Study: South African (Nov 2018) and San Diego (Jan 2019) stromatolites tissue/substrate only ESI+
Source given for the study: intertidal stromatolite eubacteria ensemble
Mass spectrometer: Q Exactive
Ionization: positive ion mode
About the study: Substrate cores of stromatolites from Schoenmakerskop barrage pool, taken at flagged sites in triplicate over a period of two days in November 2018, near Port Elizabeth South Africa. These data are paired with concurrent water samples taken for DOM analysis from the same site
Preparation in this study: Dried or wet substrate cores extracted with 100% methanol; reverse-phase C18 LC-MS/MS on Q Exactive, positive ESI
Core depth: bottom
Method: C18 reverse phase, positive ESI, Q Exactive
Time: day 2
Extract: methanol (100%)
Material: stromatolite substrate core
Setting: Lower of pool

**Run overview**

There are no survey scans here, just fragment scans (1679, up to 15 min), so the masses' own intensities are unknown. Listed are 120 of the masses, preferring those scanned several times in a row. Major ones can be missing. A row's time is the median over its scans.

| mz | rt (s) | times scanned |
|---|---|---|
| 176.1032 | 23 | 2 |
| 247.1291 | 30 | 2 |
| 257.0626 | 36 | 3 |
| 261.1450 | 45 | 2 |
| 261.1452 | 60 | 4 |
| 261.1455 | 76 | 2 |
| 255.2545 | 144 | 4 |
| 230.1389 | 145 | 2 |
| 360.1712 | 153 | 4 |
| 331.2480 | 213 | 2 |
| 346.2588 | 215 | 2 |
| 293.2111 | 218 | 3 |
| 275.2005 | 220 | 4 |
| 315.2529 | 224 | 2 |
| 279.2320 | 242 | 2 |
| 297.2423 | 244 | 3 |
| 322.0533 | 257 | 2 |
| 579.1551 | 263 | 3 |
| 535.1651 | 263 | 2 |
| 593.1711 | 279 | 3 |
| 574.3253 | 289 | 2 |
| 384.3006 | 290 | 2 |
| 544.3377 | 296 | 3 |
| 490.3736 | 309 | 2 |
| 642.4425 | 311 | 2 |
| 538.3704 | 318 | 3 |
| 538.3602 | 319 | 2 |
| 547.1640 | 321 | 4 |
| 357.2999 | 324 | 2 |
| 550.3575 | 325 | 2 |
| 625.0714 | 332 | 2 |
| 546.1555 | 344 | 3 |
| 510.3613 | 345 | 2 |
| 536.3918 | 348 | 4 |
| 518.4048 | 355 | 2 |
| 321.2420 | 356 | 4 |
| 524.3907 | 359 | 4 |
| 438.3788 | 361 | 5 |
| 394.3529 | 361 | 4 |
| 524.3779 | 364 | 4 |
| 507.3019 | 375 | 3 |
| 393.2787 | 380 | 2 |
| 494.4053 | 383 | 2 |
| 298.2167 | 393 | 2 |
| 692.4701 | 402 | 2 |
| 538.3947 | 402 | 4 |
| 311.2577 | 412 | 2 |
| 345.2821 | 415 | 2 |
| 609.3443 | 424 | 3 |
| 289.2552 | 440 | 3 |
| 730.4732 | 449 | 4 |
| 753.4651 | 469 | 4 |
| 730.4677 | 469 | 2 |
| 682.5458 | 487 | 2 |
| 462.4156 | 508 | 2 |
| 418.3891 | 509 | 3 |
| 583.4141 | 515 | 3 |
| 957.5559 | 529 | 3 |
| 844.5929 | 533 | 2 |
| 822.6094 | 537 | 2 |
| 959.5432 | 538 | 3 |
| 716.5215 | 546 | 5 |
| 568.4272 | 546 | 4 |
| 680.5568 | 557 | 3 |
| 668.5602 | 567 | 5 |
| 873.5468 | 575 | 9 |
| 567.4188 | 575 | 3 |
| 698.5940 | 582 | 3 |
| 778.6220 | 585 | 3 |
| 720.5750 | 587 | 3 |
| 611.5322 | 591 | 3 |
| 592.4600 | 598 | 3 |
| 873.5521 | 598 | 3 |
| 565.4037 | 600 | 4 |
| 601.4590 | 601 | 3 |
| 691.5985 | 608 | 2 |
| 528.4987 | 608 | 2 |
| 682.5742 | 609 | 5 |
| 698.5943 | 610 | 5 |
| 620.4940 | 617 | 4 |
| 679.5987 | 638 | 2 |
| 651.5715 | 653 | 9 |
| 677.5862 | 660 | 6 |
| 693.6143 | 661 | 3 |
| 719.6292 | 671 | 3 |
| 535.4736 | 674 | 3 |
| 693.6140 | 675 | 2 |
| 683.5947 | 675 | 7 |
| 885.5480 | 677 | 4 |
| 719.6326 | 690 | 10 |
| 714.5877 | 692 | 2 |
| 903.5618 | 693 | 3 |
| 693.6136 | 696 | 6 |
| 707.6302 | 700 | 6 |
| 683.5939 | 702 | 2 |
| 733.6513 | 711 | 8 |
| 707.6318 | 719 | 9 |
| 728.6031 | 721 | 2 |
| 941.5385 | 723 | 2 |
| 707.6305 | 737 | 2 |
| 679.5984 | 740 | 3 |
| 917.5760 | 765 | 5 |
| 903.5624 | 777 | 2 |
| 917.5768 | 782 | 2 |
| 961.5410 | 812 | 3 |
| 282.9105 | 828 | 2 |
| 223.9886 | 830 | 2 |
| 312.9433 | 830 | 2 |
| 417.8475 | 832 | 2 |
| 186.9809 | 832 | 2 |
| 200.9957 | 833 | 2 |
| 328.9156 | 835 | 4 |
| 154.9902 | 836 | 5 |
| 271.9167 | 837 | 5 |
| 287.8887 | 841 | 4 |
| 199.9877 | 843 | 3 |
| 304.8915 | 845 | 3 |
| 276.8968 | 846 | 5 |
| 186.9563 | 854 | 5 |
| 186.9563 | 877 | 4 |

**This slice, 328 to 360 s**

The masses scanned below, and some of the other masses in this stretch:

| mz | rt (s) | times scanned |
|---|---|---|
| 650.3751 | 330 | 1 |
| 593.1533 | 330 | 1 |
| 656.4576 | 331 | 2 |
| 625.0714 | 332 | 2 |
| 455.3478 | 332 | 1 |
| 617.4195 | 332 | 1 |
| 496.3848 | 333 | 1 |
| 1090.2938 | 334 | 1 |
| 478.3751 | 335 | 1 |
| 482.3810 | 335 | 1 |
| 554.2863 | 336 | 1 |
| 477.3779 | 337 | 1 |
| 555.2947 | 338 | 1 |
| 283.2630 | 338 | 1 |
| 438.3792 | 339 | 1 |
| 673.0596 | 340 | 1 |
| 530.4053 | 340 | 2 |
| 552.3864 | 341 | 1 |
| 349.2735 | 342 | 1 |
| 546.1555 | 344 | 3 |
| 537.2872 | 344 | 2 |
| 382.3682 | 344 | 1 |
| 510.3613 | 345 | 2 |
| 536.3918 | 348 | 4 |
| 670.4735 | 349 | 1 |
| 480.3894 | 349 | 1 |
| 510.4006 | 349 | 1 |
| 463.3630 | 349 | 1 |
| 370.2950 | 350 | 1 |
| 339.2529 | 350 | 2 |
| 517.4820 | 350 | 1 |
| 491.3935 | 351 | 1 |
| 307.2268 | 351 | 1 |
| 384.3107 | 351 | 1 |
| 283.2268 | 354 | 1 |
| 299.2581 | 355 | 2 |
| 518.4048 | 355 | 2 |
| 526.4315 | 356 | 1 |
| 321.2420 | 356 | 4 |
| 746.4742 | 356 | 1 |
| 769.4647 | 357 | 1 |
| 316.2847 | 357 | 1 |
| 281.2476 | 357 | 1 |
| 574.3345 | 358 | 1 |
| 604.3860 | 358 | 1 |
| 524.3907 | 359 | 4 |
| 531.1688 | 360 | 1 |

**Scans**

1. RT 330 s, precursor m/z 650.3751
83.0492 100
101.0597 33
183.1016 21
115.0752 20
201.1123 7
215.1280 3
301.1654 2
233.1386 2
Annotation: Likely formula C31H52O13 ([M+NH4]+, ion C31H56NO13+). Likely class: Carboxylic acids and derivatives.
Annotated peaks:
- 83.0492 C5H7O+
- 101.0597 C5H9O2+
- 115.0752 C6H11O2+
- 183.1016 C10H15O3+
- 201.1123 C10H17O4+
Possible structures for C31H52O13 [M+NH4]+ (probability):
- COC(=O)C(OC(=O)C(OC(=O)C(OC(=O)C(OC(=O)C(OC(=O)C(O)C(C)C)C(C)C)C(C)C)C(C)C)C(C)C)C(C)C (0.10)
- something else (0.90)

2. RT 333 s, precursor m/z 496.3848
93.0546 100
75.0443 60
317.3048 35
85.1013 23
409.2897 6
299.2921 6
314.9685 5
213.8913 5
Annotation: Formula candidates: C25H54NO8+, score 0.56. If right, neutral C25H50O8, [M+NH4]+. If C25H54NO8+: peaks explained: 317.3048 C19H41O3+, 93.0546 C3H9O3+, 85.1013 C6H13+, 75.0443 C3H7O2+. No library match.

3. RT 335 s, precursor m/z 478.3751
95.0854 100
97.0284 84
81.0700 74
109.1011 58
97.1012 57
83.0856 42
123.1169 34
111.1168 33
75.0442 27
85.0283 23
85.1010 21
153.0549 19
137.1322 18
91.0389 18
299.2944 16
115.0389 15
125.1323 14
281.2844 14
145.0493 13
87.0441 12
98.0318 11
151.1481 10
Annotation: Low-mass fragments fit 153.0549 C8H9O3+, 151.1481 C11H19+, 137.1322 C10H17+, 125.1323 C9H17+, 123.1169 C9H15+, 115.0389 C5H7O3+, 111.1168 C8H15+, 109.1011 C8H13+, 97.1012 C7H13+, 97.0284 C5H5O2+, 95.0854 C7H11+, 91.0389 C3H7O3+, 87.0441 C4H7O2+, 85.1010 C6H13+, 85.0283 C4H5O2+, 83.0856 C6H11+, 81.0700 C6H9+, 75.0442 C3H7O2+. Formula candidates: C25H52NO7+, score 0.34. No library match.

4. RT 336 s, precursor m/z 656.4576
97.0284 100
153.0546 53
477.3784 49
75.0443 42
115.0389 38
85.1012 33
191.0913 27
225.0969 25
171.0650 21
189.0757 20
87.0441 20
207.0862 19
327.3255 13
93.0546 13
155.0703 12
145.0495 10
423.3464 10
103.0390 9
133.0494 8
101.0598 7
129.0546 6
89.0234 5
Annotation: Likely formula C32H62O12 ([M+NH4]+, ion C32H66NO12+).
Annotated peaks:
- 75.0443 C3H7O2+
- 85.1012 C6H13+
- 87.0441 C4H7O2+
- 89.0234 C3H5O3+
- 93.0546 C3H9O3+
- 97.0284 C5H5O2+
- 101.0598 C5H9O2+
- 103.0390 C4H7O3+
- 115.0389 C5H7O3+
- 129.0546 C6H9O3+
- 133.0494 C5H9O4+
- 145.0495 C6H9O4+
- 153.0546 C8H9O3+
- 155.0703 C8H11O3+
- 171.0650 C8H11O4+
- 189.0757 C8H13O5+
- 191.0913 C8H15O5+
- 207.0862 C8H15O6+
- 225.0969 C8H17O7+
- 327.3255 C21H43O2+
- 477.3784 C26H53O7+

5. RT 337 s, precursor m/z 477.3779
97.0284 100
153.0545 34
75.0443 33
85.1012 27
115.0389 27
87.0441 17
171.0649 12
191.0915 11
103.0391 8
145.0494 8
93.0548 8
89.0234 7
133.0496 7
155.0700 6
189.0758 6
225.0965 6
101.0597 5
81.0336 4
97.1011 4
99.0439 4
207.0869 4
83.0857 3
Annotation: Ion formula C26H53O7+; adduct and structure open. Likely class: Glycerolipids.
Annotated peaks:
- 75.0443 C3H7O2+
- 81.0336 C5H5O+
- 85.1012 C6H13+
- 87.0441 C4H7O2+
- 89.0234 C3H5O3+
- 93.0548 C3H9O3+
- 97.0284 C5H5O2+
- 97.1011 C7H13+
- 99.0439 C5H7O2+
- 101.0597 C5H9O2+
- 103.0391 C4H7O3+
- 115.0389 C5H7O3+
- 133.0496 C5H9O4+
- 145.0494 C6H9O4+
- 153.0545 C8H9O3+
- 155.0700 C8H11O3+
- 171.0649 C8H11O4+
- 189.0758 C8H13O5+
- 191.0915 C8H15O5+
- 225.0965 C8H17O7+

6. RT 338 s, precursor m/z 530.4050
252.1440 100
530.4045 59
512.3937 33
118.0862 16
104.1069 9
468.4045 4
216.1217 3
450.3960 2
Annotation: Ion formula C29H56NO7+; adduct and structure open.
Annotated peaks:
- 104.1069 C5H14NO+
- 118.0862 C5H12NO2+
- 252.1440 C10H22NO6+
- 468.4045 C28H54NO4+ (loss of CH2O3)
- 512.3937 C29H54NO6+ (loss of H2O)
- 530.4045 C29H56NO7+ (precursor)
Possible structures for C29H55NO7 [M+H]+ (probability):
- CCCCCCCCCC=CCCCCCCCC(=O)OCC(O)COC(OCC[N+](C)(C)C)C(=O)[O-] (0.37)
- something else (0.63)

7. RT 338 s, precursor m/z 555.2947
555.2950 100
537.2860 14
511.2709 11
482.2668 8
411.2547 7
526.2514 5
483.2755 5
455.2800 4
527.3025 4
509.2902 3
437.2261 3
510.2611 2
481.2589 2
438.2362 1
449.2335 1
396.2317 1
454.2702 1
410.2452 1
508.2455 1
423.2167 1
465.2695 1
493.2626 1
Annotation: Formula only (level 4): ion C32H43O8+; adduct uncertain.
Annotated peaks:
- 411.2547 C26H35O4+
- 423.2167 C26H31O5+
- 449.2335 C28H33O5+
- 455.2800 C28H39O5+
- 481.2589 C29H37O6+ (loss of C3H6O2)
- 482.2668 C29H38O6+•
- 483.2755 C29H39O6+ (loss of C3H4O2)
- 509.2902 C31H41O6+ (loss of CH2O2)
- 510.2611 C30H38O7+•
- 511.2709 C30H39O7+ (loss of C2H4O)
- 527.3025 C31H43O7+ (loss of CO)
- 537.2860 C32H41O7+ (loss of H2O)
- 555.2950 C32H43O8+ (precursor)

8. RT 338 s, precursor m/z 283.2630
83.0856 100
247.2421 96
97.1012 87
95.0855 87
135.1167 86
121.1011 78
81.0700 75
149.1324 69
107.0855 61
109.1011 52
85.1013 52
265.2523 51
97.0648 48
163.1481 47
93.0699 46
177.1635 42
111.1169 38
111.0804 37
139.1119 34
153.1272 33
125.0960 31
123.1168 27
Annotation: Ion formula C18H35O2+; adduct and structure open.
Annotated peaks:
- 81.0700 C6H9+
- 83.0856 C6H11+
- 85.1013 C6H13+
- 93.0699 C7H9+
- 95.0855 C7H11+
- 97.0648 C6H9O+
- 97.1012 C7H13+
- 107.0855 C8H11+
- 109.1011 C8H13+
- 111.0804 C7H11O+
- 111.1169 C8H15+
- 121.1011 C9H13+
- 123.1168 C9H15+
- 125.0960 C8H13O+
- 135.1167 C10H15+
- 139.1119 C9H15O+
- 149.1324 C11H17+
- 153.1272 C10H17O+
- 247.2421 C18H31+ (loss of 2 H2O)
- 265.2523 C18H33O+ (loss of H2O)

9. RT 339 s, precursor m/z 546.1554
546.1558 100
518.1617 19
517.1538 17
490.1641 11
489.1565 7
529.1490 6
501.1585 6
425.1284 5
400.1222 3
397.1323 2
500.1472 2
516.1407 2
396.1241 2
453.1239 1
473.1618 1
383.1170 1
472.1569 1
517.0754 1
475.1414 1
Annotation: Losses from the precursor: CO to 518.1617. Formula candidates: C28H29NNaO7S+, score 0.16. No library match.

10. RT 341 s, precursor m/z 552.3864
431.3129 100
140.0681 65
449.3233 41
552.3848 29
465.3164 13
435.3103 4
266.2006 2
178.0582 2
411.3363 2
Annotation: Tentative composition C29H55NNaO7+.
Annotated peaks:
- 140.0681 C5H11NNaO2+
- 431.3129 C25H44NaO4+
- 449.3233 C25H46NaO5+
- 552.3848 C29H55NNaO7+ (precursor)

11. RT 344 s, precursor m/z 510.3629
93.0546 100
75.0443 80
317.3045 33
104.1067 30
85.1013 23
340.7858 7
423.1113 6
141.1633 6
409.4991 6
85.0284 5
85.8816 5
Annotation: Tentative composition C25H52NO9+.
Annotated peaks:
- 75.0443 C3H7O2+
- 85.0284 C4H5O2+
- 85.1013 C6H13+
- 93.0546 C3H9O3+
- 141.1633 C10H21+
- 317.3045 C19H41O3+

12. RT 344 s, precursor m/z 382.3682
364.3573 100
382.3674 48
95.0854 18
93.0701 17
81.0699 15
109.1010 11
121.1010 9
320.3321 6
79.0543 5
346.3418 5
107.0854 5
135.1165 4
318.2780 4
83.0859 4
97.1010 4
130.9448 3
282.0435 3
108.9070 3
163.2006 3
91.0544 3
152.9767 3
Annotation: Likely formula C24H47NO2 ([M+H]+, ion C24H48NO2+). Likely class: Fatty Acyls.
Annotated peaks:
- 79.0543 C6H7+
- 81.0699 C6H9+
- 83.0859 C6H11+
- 93.0701 C7H9+
- 95.0854 C7H11+
- 97.1010 C7H13+
- 107.0854 C8H11+
- 109.1010 C8H13+
- 121.1010 C9H13+
- 135.1165 C10H15+
- 320.3321 C22H42N+ (loss of C2H6O2)
- 364.3573 C24H46NO+ (loss of H2O)
- 382.3674 C24H48NO2+ (precursor)

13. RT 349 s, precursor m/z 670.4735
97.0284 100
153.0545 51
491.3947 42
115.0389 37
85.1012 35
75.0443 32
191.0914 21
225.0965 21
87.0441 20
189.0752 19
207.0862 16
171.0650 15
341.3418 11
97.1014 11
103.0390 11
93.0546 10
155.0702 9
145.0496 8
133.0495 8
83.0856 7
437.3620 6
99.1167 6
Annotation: Likely formula C33H64O12 ([M+NH4]+, ion C33H68NO12+).
Annotated peaks:
- 75.0443 C3H7O2+
- 83.0856 C6H11+
- 85.1012 C6H13+
- 87.0441 C4H7O2+
- 93.0546 C3H9O3+
- 97.0284 C5H5O2+
- 97.1014 C7H13+
- 99.1167 C7H15+
- 103.0390 C4H7O3+
- 115.0389 C5H7O3+
- 133.0495 C5H9O4+
- 145.0496 C6H9O4+
- 153.0545 C8H9O3+
- 155.0702 C8H11O3+
- 171.0650 C8H11O4+
- 189.0752 C8H13O5+
- 191.0914 C8H15O5+
- 207.0862 C8H15O6+
- 225.0965 C8H17O7+
- 341.3418 C22H45O2+
- 491.3947 C27H55O7+

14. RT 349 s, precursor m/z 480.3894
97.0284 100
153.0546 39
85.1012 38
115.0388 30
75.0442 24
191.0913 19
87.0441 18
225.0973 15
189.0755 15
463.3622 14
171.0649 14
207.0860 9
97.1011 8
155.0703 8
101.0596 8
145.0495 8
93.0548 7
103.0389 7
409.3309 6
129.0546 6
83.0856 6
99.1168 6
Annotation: [M+NH4]+ of C25H50O7; a weak lead is sacrotride A, CCCCCCC(C)CCCCCCCCCOCC(O)COC1C(O)C(O)C(O)C1O or something close to it.
Annotated peaks:
- 75.0442 C3H7O2+
- 83.0856 C6H11+
- 85.1012 C6H13+
- 87.0441 C4H7O2+
- 93.0548 C3H9O3+
- 97.0284 C5H5O2+
- 97.1011 C7H13+
- 99.1168 C7H15+
- 101.0596 C5H9O2+
- 103.0389 C4H7O3+
- 115.0388 C5H7O3+
- 129.0546 C6H9O3+
- 145.0495 C6H9O4+
- 153.0546 C8H9O3+
- 155.0703 C8H11O3+
- 171.0649 C8H11O4+
- 189.0755 C8H13O5+
- 191.0913 C8H15O5+
- 207.0860 C8H15O6+
- 225.0973 C8H17O7+
- 409.3309 C25H45O4+
- 463.3622 C25H51O7+ (loss of NH3)
Possible structures for C25H50O7 [M+NH4]+ (probability):
- sacrotride A, CCCCCCC(C)CCCCCCCCCOCC(O)COC1C(O)C(O)C(O)C1O (0.39)
- CC(C)CCCCCCCCCCCCCCOCC(O)COC1C(O)C(O)C(O)C1O (0.09)
- something else (0.52)

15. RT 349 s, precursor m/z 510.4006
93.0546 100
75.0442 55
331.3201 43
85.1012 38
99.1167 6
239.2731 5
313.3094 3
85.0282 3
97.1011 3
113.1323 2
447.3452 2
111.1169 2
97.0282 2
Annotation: Formula candidates: C26H56NO8+, score 0.60. If right, neutral C26H52O8, [M+NH4]+. If C26H56NO8+: fragments: 331.3201 C20H43O3+, 239.2731 C17H35+, 99.1167 C7H15+, 93.0546 C3H9O3+, 85.1012 C6H13+, 75.0442 C3H7O2+. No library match.

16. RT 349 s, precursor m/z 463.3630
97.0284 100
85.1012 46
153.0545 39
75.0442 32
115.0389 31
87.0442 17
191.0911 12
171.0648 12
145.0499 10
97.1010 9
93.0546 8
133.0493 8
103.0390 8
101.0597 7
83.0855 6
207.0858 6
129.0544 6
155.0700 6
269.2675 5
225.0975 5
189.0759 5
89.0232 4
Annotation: Elutes with scan 14, and together they fit one molecule, C25H50O7, as [M+NH4]+ there and [M+H]+ here. That would make the ion C25H51O7+.
Annotated peaks:
- 75.0442 C3H7O2+
- 83.0855 C6H11+
- 85.1012 C6H13+
- 87.0442 C4H7O2+
- 89.0232 C3H5O3+
- 93.0546 C3H9O3+
- 97.0284 C5H5O2+
- 97.1010 C7H13+
- 101.0597 C5H9O2+
- 103.0390 C4H7O3+
- 115.0389 C5H7O3+
- 129.0544 C6H9O3+
- 133.0493 C5H9O4+
- 145.0499 C6H9O4+
- 153.0545 C8H9O3+
- 155.0700 C8H11O3+
- 171.0648 C8H11O4+
- 189.0759 C8H13O5+
- 191.0911 C8H15O5+
- 207.0858 C8H15O6+
- 225.0975 C8H17O7+
Possible structures for C25H50O7 [M+H]+ (probability):
- sacrotride A, CCCCCCC(C)CCCCCCCCCOCC(O)COC1C(O)C(O)C(O)C1O (0.26)
- CC(C)CCCCCCCCCCCCCCOCC(O)COC1C(O)C(O)C(O)C1O (0.13)
- something else (0.61)

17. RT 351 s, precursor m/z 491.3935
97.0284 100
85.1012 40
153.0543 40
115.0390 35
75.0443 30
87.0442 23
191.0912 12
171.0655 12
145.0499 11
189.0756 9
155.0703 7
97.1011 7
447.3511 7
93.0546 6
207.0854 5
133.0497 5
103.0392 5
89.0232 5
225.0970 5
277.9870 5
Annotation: Likely formula C27H54O7 ([M+H]+, ion C27H55O7+).
Annotated peaks:
- 75.0443 C3H7O2+
- 85.1012 C6H13+
- 87.0442 C4H7O2+
- 89.0232 C3H5O3+
- 93.0546 C3H9O3+
- 97.0284 C5H5O2+
- 97.1011 C7H13+
- 103.0392 C4H7O3+
- 115.0390 C5H7O3+
- 133.0497 C5H9O4+
- 145.0499 C6H9O4+
- 153.0543 C8H9O3+
- 155.0703 C8H11O3+
- 171.0655 C8H11O4+
- 189.0756 C8H13O5+
- 191.0912 C8H15O5+
- 207.0854 C8H15O6+
- 225.0970 C8H17O7+
Possible structures for C27H54O7 [M+H]+ (probability):
- CCCCCCCCC(C)CCCCCCCCCOCC(O)COC1C(O)C(O)C(O)C1O (in silico) (0.08)
- CCCCCCCCCCCCCCCCCCCOCC(CO)OC1OCC(O)C(O)C1O (0.04)
- CCCCCCCCCCCCCCCCCCCOCC(O)COC1C(O)C(O)C(O)C1O (in silico) (0.03)
- something else (0.85)

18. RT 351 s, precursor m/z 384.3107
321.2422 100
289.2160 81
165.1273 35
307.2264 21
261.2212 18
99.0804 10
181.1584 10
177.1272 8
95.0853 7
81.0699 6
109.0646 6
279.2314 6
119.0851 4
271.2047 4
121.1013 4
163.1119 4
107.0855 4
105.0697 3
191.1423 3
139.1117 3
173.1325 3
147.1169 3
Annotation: Ion formula C22H42NO4+; adduct and structure open.
Annotated peaks:
- 81.0699 C6H9+
- 95.0853 C7H11+
- 99.0804 C6H11O+
- 109.0646 C7H9O+
- 119.0851 C9H11+
- 165.1273 C11H17O+
- 177.1272 C12H17O+
- 181.1584 C12H21O+
- 271.2047 C19H27O+
- 279.2314 C18H31O2+
- 289.2160 C19H29O2+
- 307.2264 C19H31O3+
- 321.2422 C20H33O3+

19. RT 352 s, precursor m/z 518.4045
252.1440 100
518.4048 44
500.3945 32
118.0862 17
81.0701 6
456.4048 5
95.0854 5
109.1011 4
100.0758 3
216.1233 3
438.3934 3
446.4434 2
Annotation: Tentative composition C28H56NO7+. This spectrum alone may not be enough to confirm it.
Annotated peaks:
- 81.0701 C6H9+
- 95.0854 C7H11+
- 252.1440 C10H22NO6+
- 456.4048 C27H54NO4+ (loss of CH2O3)
- 500.3945 C28H54NO6+ (loss of H2O)
- 518.4048 C28H56NO7+ (precursor)

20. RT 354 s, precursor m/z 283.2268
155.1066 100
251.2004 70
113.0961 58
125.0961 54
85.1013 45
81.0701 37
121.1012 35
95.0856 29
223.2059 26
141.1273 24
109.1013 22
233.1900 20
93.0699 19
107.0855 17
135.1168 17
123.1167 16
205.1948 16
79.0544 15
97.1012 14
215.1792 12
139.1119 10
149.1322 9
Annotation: Ion formula C17H31O3+; adduct and structure open.
Annotated peaks:
- 79.0544 C6H7+
- 81.0701 C6H9+
- 85.1013 C6H13+
- 93.0699 C7H9+
- 95.0856 C7H11+
- 97.1012 C7H13+
- 107.0855 C8H11+
- 109.1013 C8H13+
- 113.0961 C7H13O+
- 121.1012 C9H13+
- 123.1167 C9H15+
- 125.0961 C8H13O+
- 135.1168 C10H15+
- 139.1119 C9H15O+
- 141.1273 C9H17O+
- 149.1322 C11H17+
- 155.1066 C9H15O2+
- 205.1948 C15H25+ (loss of C2H6O3)
- 215.1792 C16H23+
- 223.2059 C15H27O+ (loss of C2H4O2)
- 233.1900 C16H25O+
- 251.2004 C16H27O2+ (loss of CH4O)

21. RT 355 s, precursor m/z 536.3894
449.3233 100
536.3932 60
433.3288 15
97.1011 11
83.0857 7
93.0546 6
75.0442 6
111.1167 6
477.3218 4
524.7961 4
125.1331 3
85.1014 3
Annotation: Low-mass fragments fit 111.1167 C8H15+, 97.1011 C7H13+, 93.0546 C3H9O3+, 83.0857 C6H11+, 75.0442 C3H7O2+. No formula scored well. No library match.

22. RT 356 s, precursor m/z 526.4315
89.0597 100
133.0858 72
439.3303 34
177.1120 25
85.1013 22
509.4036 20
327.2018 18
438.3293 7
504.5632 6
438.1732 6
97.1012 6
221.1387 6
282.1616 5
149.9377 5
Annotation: Likely formula C27H56O8 ([M+NH4]+, ion C27H60NO8+). Likely class: Organooxygen compounds.
Annotated peaks:
- 85.1013 C6H13+
- 97.1012 C7H13+
- 327.2018 C14H31O8+
- 509.4036 C27H57O8+ (loss of NH3)

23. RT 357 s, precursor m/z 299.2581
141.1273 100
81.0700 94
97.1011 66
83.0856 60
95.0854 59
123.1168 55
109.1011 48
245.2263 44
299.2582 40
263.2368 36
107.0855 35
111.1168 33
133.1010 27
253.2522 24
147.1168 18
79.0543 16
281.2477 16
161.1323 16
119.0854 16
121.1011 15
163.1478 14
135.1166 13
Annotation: Ion formula C18H35O3+; adduct and structure open.
Annotated peaks:
- 79.0543 C6H7+
- 81.0700 C6H9+
- 83.0856 C6H11+
- 95.0854 C7H11+
- 97.1011 C7H13+
- 107.0855 C8H11+
- 109.1011 C8H13+
- 111.1168 C8H15+
- 119.0854 C9H11+
- 121.1011 C9H13+
- 123.1168 C9H15+
- 133.1010 C10H13+
- 135.1166 C10H15+
- 141.1273 C9H17O+
- 147.1168 C11H15+
- 161.1323 C12H17+
- 163.1478 C12H19+
- 245.2263 C18H29+ (loss of 3 H2O)
- 253.2522 C17H33O+ (loss of CH2O2)
- 263.2368 C18H31O+ (loss of 2 H2O)
- 281.2477 C18H33O2+ (loss of H2O)
- 299.2582 C18H35O3+ (precursor)

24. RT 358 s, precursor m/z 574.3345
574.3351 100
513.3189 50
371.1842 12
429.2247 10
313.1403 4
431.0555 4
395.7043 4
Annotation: Formula candidates: C30H49NNaO8+, score 0.36. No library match.

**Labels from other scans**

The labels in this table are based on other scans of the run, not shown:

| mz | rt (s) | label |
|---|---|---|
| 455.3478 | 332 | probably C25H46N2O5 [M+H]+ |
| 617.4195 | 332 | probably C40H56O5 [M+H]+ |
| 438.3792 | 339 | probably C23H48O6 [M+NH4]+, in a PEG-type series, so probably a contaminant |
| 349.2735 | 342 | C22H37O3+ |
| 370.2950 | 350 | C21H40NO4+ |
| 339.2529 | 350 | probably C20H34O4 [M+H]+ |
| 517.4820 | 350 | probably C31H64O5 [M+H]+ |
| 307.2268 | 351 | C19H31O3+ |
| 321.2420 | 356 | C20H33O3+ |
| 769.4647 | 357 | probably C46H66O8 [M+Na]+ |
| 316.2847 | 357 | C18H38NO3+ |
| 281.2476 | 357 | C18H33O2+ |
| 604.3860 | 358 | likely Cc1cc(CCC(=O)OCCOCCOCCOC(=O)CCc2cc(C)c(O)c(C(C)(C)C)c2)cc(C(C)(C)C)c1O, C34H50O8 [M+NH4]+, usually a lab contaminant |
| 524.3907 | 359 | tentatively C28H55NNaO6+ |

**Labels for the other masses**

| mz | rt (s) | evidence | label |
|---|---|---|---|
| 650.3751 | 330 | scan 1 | probably C31H52O13 [M+NH4]+ |
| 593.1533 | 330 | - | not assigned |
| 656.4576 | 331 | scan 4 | probably C32H62O12 [M+NH4]+ |
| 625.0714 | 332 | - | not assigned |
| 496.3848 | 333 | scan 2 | not assigned |
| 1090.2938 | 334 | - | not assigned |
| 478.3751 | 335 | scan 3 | not assigned |
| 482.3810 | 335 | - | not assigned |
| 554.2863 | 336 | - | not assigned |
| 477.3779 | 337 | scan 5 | C26H53O7+ |
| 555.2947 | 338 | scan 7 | C32H43O8+ |
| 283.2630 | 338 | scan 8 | C18H35O2+ |
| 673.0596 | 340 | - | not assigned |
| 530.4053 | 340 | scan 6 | C29H56NO7+ |
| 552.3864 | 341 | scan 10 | tentatively C29H55NNaO7+ |
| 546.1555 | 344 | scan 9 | not assigned |
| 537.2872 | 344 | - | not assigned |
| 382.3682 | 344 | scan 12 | probably C24H47NO2 [M+H]+ |
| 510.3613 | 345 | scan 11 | tentatively C25H52NO9+ |
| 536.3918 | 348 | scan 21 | not assigned |
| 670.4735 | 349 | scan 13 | probably C33H64O12 [M+NH4]+ |
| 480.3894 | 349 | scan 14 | tentatively sacrotride A or an isomer, C25H50O7 [M+NH4]+ |
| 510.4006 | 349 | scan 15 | not assigned |
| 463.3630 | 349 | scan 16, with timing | probably [M+H]+ of the molecule that gives 480.3894 (tentatively sacrotride A or an isomer) |
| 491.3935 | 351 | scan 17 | probably C27H54O7 [M+H]+ |
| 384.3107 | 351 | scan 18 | C22H42NO4+ |
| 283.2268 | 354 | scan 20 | C17H31O3+ |
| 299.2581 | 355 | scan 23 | C18H35O3+ |
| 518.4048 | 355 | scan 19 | tentatively C28H56NO7+ |
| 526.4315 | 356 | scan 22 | probably C27H56O8 [M+NH4]+, in a PEG-type series, so probably a contaminant |
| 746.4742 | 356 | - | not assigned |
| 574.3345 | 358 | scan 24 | not assigned |
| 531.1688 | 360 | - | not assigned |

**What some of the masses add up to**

- At 349 s, 2 masses probably come from one molecule, tentatively sacrotride A or an isomer (C25H50O7): 480.3894 [M+NH4]+ and 463.3630 [M+H]+.